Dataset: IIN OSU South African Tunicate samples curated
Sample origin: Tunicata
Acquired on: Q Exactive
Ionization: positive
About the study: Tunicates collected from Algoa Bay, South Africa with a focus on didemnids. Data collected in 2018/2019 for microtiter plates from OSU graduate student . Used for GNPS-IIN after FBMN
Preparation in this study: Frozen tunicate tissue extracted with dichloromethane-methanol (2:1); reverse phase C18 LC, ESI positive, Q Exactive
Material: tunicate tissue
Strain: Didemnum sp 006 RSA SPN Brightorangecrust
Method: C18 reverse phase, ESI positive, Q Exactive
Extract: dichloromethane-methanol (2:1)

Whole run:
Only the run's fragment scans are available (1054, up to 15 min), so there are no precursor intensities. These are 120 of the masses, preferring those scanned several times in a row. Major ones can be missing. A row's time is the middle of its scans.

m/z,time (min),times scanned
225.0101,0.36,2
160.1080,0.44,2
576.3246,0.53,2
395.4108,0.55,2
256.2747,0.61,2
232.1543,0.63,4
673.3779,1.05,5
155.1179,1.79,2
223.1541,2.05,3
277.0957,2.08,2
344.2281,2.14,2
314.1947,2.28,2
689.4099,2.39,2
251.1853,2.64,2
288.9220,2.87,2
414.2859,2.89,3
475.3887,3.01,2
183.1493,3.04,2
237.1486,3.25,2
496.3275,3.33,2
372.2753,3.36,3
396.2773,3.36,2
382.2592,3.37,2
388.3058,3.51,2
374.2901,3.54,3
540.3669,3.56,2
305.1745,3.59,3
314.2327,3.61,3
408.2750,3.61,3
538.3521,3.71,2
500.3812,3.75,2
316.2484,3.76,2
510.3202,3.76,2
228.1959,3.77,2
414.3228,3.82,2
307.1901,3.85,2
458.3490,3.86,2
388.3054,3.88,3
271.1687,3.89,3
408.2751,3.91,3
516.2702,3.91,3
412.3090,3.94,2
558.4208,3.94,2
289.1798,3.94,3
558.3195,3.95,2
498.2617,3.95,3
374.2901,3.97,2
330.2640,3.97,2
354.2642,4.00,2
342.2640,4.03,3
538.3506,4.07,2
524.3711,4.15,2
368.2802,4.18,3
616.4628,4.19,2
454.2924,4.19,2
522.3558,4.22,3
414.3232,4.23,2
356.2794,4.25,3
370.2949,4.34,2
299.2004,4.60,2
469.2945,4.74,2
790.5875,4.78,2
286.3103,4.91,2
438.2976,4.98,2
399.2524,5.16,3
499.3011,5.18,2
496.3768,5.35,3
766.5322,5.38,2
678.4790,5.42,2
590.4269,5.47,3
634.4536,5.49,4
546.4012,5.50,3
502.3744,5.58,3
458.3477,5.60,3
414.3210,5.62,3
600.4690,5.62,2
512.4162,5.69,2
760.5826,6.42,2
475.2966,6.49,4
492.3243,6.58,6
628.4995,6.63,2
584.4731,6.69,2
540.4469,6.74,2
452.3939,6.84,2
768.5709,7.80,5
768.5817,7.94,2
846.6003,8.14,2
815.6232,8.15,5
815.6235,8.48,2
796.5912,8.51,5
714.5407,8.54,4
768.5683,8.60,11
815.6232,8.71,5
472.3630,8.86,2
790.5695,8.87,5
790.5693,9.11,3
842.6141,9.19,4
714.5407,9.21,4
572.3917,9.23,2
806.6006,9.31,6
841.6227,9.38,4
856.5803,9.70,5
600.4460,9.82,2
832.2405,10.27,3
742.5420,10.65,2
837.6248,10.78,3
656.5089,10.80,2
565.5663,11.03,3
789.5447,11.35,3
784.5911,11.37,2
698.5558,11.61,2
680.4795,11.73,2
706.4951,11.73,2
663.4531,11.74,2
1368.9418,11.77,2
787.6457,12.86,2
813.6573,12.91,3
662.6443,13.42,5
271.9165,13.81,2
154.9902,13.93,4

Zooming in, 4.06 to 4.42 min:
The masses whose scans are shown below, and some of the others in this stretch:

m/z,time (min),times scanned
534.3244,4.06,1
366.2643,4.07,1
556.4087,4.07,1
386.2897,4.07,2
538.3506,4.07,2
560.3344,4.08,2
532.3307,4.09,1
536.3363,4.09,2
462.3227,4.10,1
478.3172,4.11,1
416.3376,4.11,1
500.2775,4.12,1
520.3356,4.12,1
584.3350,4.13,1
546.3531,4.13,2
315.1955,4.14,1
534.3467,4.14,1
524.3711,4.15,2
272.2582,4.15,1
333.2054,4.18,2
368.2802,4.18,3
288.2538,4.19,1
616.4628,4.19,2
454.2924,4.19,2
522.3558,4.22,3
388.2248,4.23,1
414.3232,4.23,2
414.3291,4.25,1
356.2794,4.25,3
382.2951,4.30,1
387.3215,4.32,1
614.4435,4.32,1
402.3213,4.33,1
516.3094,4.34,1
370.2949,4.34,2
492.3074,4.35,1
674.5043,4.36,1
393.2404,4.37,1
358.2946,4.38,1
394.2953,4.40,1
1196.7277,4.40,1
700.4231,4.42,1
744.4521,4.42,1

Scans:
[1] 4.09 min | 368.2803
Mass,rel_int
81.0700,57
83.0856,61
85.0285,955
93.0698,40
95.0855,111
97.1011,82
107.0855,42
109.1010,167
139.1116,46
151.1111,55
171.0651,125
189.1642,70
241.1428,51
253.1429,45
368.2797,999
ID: [M+H]+ of CAR 14:2, C21H37NO4 (rule-based lipid annotation).
Peak assignments:
  81.0700 = C6H9+
  83.0856 = C6H11+
  85.0285 = C4H5O2+
  93.0698 = C7H9+
  95.0855 = C7H11+
  97.1011 = C7H13+
  107.0855 = C8H11+
  109.1010 = C8H13+
  139.1116 = C9H15O+
  151.1111 = C10H15O+
  171.0651 = C8H11O4+
  189.1642 = C14H21+
  241.1428 = C13H21O4+
  253.1429 = C14H21O4+
  368.2797 = C21H38NO4+ precursor

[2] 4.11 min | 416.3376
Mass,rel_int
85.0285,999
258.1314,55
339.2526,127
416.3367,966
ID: Level 3: CAR 16:0;O | C23H45NO5 | [M+H]+. The places of the oxygens and of any double bond are not determined.
Peak assignments:
  85.0285 = C4H5O2+
  339.2526 = C20H35O4+
  416.3367 = C23H46NO5+ precursor

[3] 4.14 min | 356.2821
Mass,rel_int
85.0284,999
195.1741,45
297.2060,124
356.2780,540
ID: The ion is C20H38NO4+. Class: Fatty Acyls.
Peak assignments:
  85.0284 = C4H5O2+
  195.1741 = C13H23O+
  297.2060 = C17H29O4+ (loss of C3H9N)
  356.2780 = C20H38NO4+ precursor

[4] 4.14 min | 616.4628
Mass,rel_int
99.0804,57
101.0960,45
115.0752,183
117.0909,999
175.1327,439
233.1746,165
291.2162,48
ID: [M+NH4]+ of C30H62O11: PPG (10), CC(O)COC(C)COC(C)COC(C)COC(C)COC(C)COC(C)COC(C)COC(C)COC(C)CO, or an isomer much like it. Class: Organooxygen compounds.
Peak assignments:
  99.0804 = C6H11O+
  101.0960 = C6H13O+
  115.0752 = C6H11O2+
  117.0909 = C6H13O2+
  175.1327 = C9H19O3+
  233.1746 = C12H25O4+
  291.2162 = C15H31O5+
Chance of each structure for C30H62O11 [M+NH4]+:
  PPG (10), CC(O)COC(C)COC(C)COC(C)COC(C)COC(C)COC(C)COC(C)COC(C)COC(C)CO: 48%
  CC(O)COC(C)COC(C)COC(C)COC(C)COCC(C)OCC(C)OCC(C)OCC(C)OCC(C)O: 10%
  something else: 42%

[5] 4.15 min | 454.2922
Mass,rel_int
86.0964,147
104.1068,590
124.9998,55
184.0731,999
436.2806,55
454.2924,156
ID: Elutes with scan 2, and the two masses fit one molecule, C23H45NO5, as [M+H]+ there and [M+K]+ here. From this scan alone: [M+H]+ of LPC 13:0, C21H44NO7P (rule-based lipid annotation).
Peak assignments:
  86.0964 = C5H12N+
  104.1068 = C5H14NO+
  124.9998 = C2H6O4P+
  184.0731 = C5H15NO4P+
  436.2806 = C21H43NO6P+ (loss of H2O)
  454.2924 = C21H45NO7P+ precursor

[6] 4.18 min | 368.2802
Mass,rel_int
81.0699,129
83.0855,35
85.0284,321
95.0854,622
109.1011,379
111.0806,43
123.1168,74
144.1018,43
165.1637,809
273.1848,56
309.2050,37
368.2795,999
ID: The ion is C21H38NO4+.
Peak assignments:
  81.0699 = C6H9+
  83.0855 = C6H11+
  85.0284 = C4H5O2+
  95.0854 = C7H11+
  109.1011 = C8H13+
  111.0806 = C7H11O+
  123.1168 = C9H15+
  144.1018 = C7H14NO2+
  165.1637 = C12H21+
  273.1848 = C18H25O2+
  309.2050 = C18H29O4+ (loss of C3H9N)
  368.2795 = C21H38NO4+ precursor

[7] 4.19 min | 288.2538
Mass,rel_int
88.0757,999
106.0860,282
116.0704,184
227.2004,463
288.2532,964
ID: [M+H]+ of C16H33NO3: Lauryl diethanolamide, CCCCCCCCCCCC(=O)N(CCO)CCO, or an isomer much like it. Class: Fatty Acyls.
Peak assignments:
  88.0757 = C4H10NO+
  106.0860 = C4H12NO2+
  116.0704 = C5H10NO2+
  227.2004 = C14H27O2+ (loss of C2H7NO)
  288.2532 = C16H34NO3+ precursor
Chance of each structure for C16H33NO3 [M+H]+:
  Lauryl diethanolamide, CCCCCCCCCCCC(=O)N(CCO)CCO: 15%
  something else: 85%

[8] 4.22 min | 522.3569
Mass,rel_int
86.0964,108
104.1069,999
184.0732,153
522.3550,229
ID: The ion is C26H53NO7P+. Class: Glycerophospholipids.
Peak assignments:
  86.0964 = C5H12N+
  104.1069 = C5H14NO+
  184.0732 = C5H15NO4P+
  522.3550 = C26H53NO7P+ precursor

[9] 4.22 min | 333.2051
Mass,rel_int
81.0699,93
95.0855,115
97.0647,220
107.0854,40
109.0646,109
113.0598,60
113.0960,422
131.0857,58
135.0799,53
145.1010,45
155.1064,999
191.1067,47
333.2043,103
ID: The ion is C20H29O4+.
Peak assignments:
  81.0699 = C6H9+
  95.0855 = C7H11+
  97.0647 = C6H9O+
  107.0854 = C8H11+
  109.0646 = C7H9O+
  113.0598 = C6H9O2+
  113.0960 = C7H13O+
  131.0857 = C10H11+
  135.0799 = C9H11O+
  145.1010 = C11H13+
  155.1064 = C9H15O2+
  191.1067 = C12H15O2+
  333.2043 = C20H29O4+ precursor

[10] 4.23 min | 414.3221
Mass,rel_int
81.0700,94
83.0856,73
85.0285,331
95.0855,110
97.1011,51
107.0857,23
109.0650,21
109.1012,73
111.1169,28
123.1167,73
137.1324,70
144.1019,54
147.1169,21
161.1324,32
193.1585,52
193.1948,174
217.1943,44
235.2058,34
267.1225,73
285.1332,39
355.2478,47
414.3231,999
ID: CAR 16:1;O, C23H43NO5, [M+H]+; acylcarnitine by its class-specific fragments. The places of the oxygens and of any double bond are not determined.
Peak assignments:
  81.0700 = C6H9+
  83.0856 = C6H11+
  85.0285 = C4H5O2+
  95.0855 = C7H11+
  97.1011 = C7H13+
  107.0857 = C8H11+
  109.0650 = C7H9O+
  109.1012 = C8H13+
  111.1169 = C8H15+
  123.1167 = C9H15+
  137.1324 = C10H17+
  144.1019 = C7H14NO2+
  147.1169 = C11H15+
  161.1324 = C12H17+
  193.1585 = C13H21O+
  193.1948 = C14H25+
  217.1943 = C16H25+
  235.2058 = C16H27O+
  355.2478 = C20H35O5+ (loss of C3H9N)
  414.3231 = C23H44NO5+ precursor

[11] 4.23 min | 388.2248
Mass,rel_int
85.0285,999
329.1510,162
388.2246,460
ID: Precursor loses C3H9N to 329.1510. Small ions: 85.0285 C4H5O2+. Formula candidates: C19H35NO5P+, score 0.14. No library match.

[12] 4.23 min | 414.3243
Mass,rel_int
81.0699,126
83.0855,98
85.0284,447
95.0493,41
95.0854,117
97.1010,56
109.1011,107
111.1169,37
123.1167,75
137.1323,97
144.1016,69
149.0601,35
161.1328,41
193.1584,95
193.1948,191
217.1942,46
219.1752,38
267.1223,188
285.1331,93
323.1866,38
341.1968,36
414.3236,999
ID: Small ions: 161.1328 C12H17+, 137.1323 C10H17+, 123.1167 C9H15+, 111.1169 C8H15+, 109.1011 C8H13+, 97.1010 C7H13+, 95.0854 C7H11+, 95.0493 C6H7O+, 85.0284 C4H5O2+, 83.0855 C6H11+, 81.0699 C6H9+. No confident formula. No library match.

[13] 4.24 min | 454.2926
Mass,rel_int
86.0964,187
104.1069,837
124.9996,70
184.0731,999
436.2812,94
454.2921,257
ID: Comes out with scan 2, and the two masses fit one molecule, C23H45NO5, as [M+H]+ there and [M+K]+ here. Going by this scan only: [M+H]+ of LPC 13:0, C21H44NO7P (rule-based lipid annotation).
Peak assignments:
  86.0964 = C5H12N+
  104.1069 = C5H14NO+
  124.9996 = C2H6O4P+
  184.0731 = C5H15NO4P+
  436.2812 = C21H43NO6P+ (loss of H2O)
  454.2921 = C21H45NO7P+ precursor

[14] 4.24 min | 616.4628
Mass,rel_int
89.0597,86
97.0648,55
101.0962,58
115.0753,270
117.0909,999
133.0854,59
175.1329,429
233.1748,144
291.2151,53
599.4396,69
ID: [M+NH4]+ of C30H62O11: PPG (10), CC(O)COC(C)COC(C)COC(C)COC(C)COC(C)COC(C)COC(C)COC(C)COC(C)CO, or an isomer much like it. Class: Organooxygen compounds.
Peak assignments:
  89.0597 = C4H9O2+
  97.0648 = C6H9O+
  101.0962 = C6H13O+
  115.0753 = C6H11O2+
  117.0909 = C6H13O2+
  133.0854 = C6H13O3+
  175.1329 = C9H19O3+
  233.1748 = C12H25O4+
  291.2151 = C15H31O5+
Chance of each structure for C30H62O11 [M+NH4]+:
  PPG (10), CC(O)COC(C)COC(C)COC(C)COC(C)COC(C)COC(C)COC(C)COC(C)COC(C)CO: 48%
  CC(O)COC(C)COC(C)COC(C)COC(C)COCC(C)OCC(C)OCC(C)OCC(C)OCC(C)O: 10%
  something else: 42%

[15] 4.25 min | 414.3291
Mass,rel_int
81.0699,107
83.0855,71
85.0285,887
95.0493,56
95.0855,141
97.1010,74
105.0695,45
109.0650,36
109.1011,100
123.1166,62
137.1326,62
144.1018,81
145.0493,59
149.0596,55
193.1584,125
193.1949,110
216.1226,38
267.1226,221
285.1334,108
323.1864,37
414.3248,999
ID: Small ions: 137.1326 C10H17+, 123.1166 C9H15+, 109.1011 C8H13+, 105.0695 C8H9+, 97.1010 C7H13+, 95.0855 C7H11+, 95.0493 C6H7O+, 85.0285 C4H5O2+, 83.0855 C6H11+, 81.0699 C6H9+. No confident formula. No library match.

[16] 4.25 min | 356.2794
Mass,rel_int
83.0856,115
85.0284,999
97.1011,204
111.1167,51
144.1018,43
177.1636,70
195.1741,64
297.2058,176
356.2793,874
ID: Level 3: CAR 13:1 | C20H37NO4 | [M+H]+.
Peak assignments:
  83.0856 = C6H11+
  85.0284 = C4H5O2+
  97.1011 = C7H13+
  111.1167 = C8H15+
  144.1018 = C7H14NO2+
  177.1636 = C13H21+
  195.1741 = C13H23O+
  297.2058 = C17H29O4+ (loss of C3H9N)
  356.2793 = C20H38NO4+ precursor

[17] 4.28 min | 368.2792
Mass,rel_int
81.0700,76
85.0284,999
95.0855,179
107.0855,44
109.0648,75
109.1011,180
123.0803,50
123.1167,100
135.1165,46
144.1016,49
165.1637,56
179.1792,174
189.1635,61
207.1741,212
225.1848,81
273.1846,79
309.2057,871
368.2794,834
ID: Fragments are those of a acylcarnitine. Mass fits CAR 14:2, C21H37NO4, as [M+H]+.
Peak assignments:
  81.0700 = C6H9+
  85.0284 = C4H5O2+
  95.0855 = C7H11+
  107.0855 = C8H11+
  109.0648 = C7H9O+
  109.1011 = C8H13+
  123.0803 = C8H11O+
  123.1167 = C9H15+
  135.1165 = C10H15+
  144.1016 = C7H14NO2+
  165.1637 = C12H21+
  179.1792 = C13H23+
  189.1635 = C14H21+
  207.1741 = C14H23O+
  225.1848 = C14H25O2+
  273.1846 = C18H25O2+
  309.2057 = C18H29O4+ (loss of C3H9N)
  368.2794 = C21H38NO4+ precursor

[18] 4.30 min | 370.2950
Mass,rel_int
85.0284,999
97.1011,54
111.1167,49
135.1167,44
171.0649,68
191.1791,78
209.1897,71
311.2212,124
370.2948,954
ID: Level 3: CAR 14:1 | C21H39NO4 | [M+H]+.
Peak assignments:
  85.0284 = C4H5O2+
  97.1011 = C7H13+
  111.1167 = C8H15+
  135.1167 = C10H15+
  171.0649 = C8H11O4+
  191.1791 = C14H23+
  209.1897 = C14H25O+
  311.2212 = C18H31O4+ (loss of C3H9N)
  370.2948 = C21H40NO4+ precursor

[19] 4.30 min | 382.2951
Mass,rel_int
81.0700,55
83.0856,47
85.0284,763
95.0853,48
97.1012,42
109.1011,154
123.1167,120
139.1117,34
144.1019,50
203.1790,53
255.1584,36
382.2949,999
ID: Lipid: CAR 15:2 (C22H39NO4, [M+H]+).
Peak assignments:
  81.0700 = C6H9+
  83.0856 = C6H11+
  85.0284 = C4H5O2+
  95.0853 = C7H11+
  97.1012 = C7H13+
  109.1011 = C8H13+
  123.1167 = C9H15+
  139.1117 = C9H15O+
  144.1019 = C7H14NO2+
  203.1790 = C15H23+
  255.1584 = C14H23O4+
  382.2949 = C22H40NO4+ precursor

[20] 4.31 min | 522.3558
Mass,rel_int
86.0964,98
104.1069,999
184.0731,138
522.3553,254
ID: The ion is C26H53NO7P+. Class: Glycerophospholipids.
Peak assignments:
  86.0964 = C5H12N+
  104.1069 = C5H14NO+
  184.0731 = C5H15NO4P+
  522.3553 = C26H53NO7P+ precursor

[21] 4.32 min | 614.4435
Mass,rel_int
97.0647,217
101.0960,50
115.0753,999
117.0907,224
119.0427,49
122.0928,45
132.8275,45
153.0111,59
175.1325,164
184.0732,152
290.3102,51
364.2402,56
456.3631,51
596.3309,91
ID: Ion formula probably C30H64NO11+.
Peak assignments:
  97.0647 = C6H9O+
  101.0960 = C6H13O+
  115.0753 = C6H11O2+
  117.0907 = C6H13O2+
  175.1325 = C9H19O3+

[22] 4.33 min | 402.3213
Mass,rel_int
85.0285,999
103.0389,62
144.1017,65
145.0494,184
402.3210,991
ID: acylcarnitine; CAR 15:0;O; C22H43NO5; [M+H]+.
Peak assignments:
  85.0285 = C4H5O2+
  103.0389 = C4H7O3+
  144.1017 = C7H14NO2+
  145.0494 = C6H9O4+
  402.3210 = C22H44NO5+ precursor

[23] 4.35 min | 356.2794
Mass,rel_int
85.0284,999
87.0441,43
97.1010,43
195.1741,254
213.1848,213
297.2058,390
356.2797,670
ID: Level 3: CAR 13:1 | C20H37NO4 | [M+H]+.
Peak assignments:
  85.0284 = C4H5O2+
  87.0441 = C4H7O2+
  97.1010 = C7H13+
  195.1741 = C13H23O+
  213.1848 = C13H25O2+
  297.2058 = C17H29O4+ (loss of C3H9N)
  356.2797 = C20H38NO4+ precursor

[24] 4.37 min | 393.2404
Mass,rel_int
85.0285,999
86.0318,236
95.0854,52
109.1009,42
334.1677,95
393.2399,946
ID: Ion formula probably C19H38O6P+. The call may need more than this one scan.
Peak assignments:
  85.0285 = C4H5O2+
  95.0854 = C7H11+
  109.1009 = C8H13+
  393.2399 = C19H38O6P+ precursor
Chance of each structure for C19H37O6P [M+H]+:
  CPA(16:0/0:0), CCCCCCCCCCCCCCCC(=O)OCC1COP(=O)(O)O1: 24%
  something else: 76%

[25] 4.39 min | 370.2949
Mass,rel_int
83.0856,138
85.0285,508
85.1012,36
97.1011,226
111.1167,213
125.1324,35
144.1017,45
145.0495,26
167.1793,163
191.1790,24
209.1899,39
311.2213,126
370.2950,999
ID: Fragments are those of a acylcarnitine. Mass fits CAR 14:1, C21H39NO4, as [M+H]+.
Peak assignments:
  83.0856 = C6H11+
  85.0285 = C4H5O2+
  85.1012 = C6H13+
  97.1011 = C7H13+
  111.1167 = C8H15+
  125.1324 = C9H17+
  144.1017 = C7H14NO2+
  145.0495 = C6H9O4+
  167.1793 = C12H23+
  191.1790 = C14H23+
  209.1899 = C14H25O+
  311.2213 = C18H31O4+ (loss of C3H9N)
  370.2950 = C21H40NO4+ precursor

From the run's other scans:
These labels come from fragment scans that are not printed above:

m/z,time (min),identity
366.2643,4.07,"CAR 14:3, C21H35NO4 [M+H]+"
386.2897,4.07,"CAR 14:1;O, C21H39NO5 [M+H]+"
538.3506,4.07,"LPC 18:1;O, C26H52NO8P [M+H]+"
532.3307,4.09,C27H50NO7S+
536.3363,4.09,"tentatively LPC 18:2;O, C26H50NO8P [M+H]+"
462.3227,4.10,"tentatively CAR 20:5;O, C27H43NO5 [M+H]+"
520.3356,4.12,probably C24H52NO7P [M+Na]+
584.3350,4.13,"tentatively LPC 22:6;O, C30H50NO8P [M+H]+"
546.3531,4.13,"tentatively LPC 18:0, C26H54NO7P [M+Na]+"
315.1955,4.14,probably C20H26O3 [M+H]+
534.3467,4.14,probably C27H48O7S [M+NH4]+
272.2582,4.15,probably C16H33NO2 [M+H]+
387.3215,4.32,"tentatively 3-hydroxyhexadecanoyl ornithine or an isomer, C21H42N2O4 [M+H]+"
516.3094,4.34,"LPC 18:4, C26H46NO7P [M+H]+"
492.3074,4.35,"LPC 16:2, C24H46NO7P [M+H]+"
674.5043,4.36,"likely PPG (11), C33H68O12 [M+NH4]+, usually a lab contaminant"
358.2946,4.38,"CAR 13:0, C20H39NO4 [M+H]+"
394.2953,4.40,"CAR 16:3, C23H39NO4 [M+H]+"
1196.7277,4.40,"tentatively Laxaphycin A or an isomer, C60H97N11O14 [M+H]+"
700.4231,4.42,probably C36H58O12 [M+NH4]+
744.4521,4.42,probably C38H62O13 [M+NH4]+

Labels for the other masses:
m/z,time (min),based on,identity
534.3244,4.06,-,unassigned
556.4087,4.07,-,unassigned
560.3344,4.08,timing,probably [M+Na]+ of the molecule that gives 538.3506 (LPC 18:1;O)
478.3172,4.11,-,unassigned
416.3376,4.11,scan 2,"CAR 16:0;O, C23H45NO5 [M+H]+"
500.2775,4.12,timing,probably [M+K]+ of the molecule that gives 462.3227 (tentatively CAR 20:5;O)
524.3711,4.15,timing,probably [M+H]+ of the molecule that gives 546.3531 (tentatively LPC 18:0)
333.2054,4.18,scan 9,C20H29O4+
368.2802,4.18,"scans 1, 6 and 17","CAR 14:2, C21H37NO4 [M+H]+"
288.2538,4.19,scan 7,"Lauryl diethanolamide or an isomer, C16H33NO3 [M+H]+, usually a lab contaminant"
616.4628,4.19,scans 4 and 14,"PPG (10) or an isomer, C30H62O11 [M+NH4]+, usually a lab contaminant"
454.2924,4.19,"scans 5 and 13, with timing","LPC 13:0, C21H44NO7P [M+H]+, though it may just be [M+K]+ of the molecule that gives 416.3376 (CAR 16:0;O)"
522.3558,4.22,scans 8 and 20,C26H53NO7P+
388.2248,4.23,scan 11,unassigned
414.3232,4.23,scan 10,"CAR 16:1;O, C23H43NO5 [M+H]+"
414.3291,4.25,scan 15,unassigned
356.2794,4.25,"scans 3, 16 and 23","CAR 13:1, C20H37NO4 [M+H]+"
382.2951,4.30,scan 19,"CAR 15:2, C22H39NO4 [M+H]+"
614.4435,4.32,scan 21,tentatively C30H64NO11+
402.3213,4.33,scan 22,"CAR 15:0;O, C22H43NO5 [M+H]+"
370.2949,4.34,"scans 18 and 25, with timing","CAR 14:1, C21H39NO4 [M+H]+, though it may just be [M+H-NH3]+ of the molecule that gives 387.3215 (tentatively 3-hydroxyhexadecanoyl ornithine or an isomer)"
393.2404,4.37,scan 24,tentatively C19H38O6P+

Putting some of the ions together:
- At 4.07 min, 2 masses probably come from one molecule, LPC 18:1;O (C26H52NO8P): 538.3506 [M+H]+ and 560.3344 [M+Na]+.
- At 4.10 min, 2 masses probably come from one molecule, tentatively CAR 20:5;O (C27H43NO5): 462.3227 [M+H]+ and 500.2775 [M+K]+.
- At 4.13 min, 2 masses probably come from one molecule, tentatively LPC 18:0 (C26H54NO7P): 546.3531 [M+Na]+ and 524.3711 [M+H]+.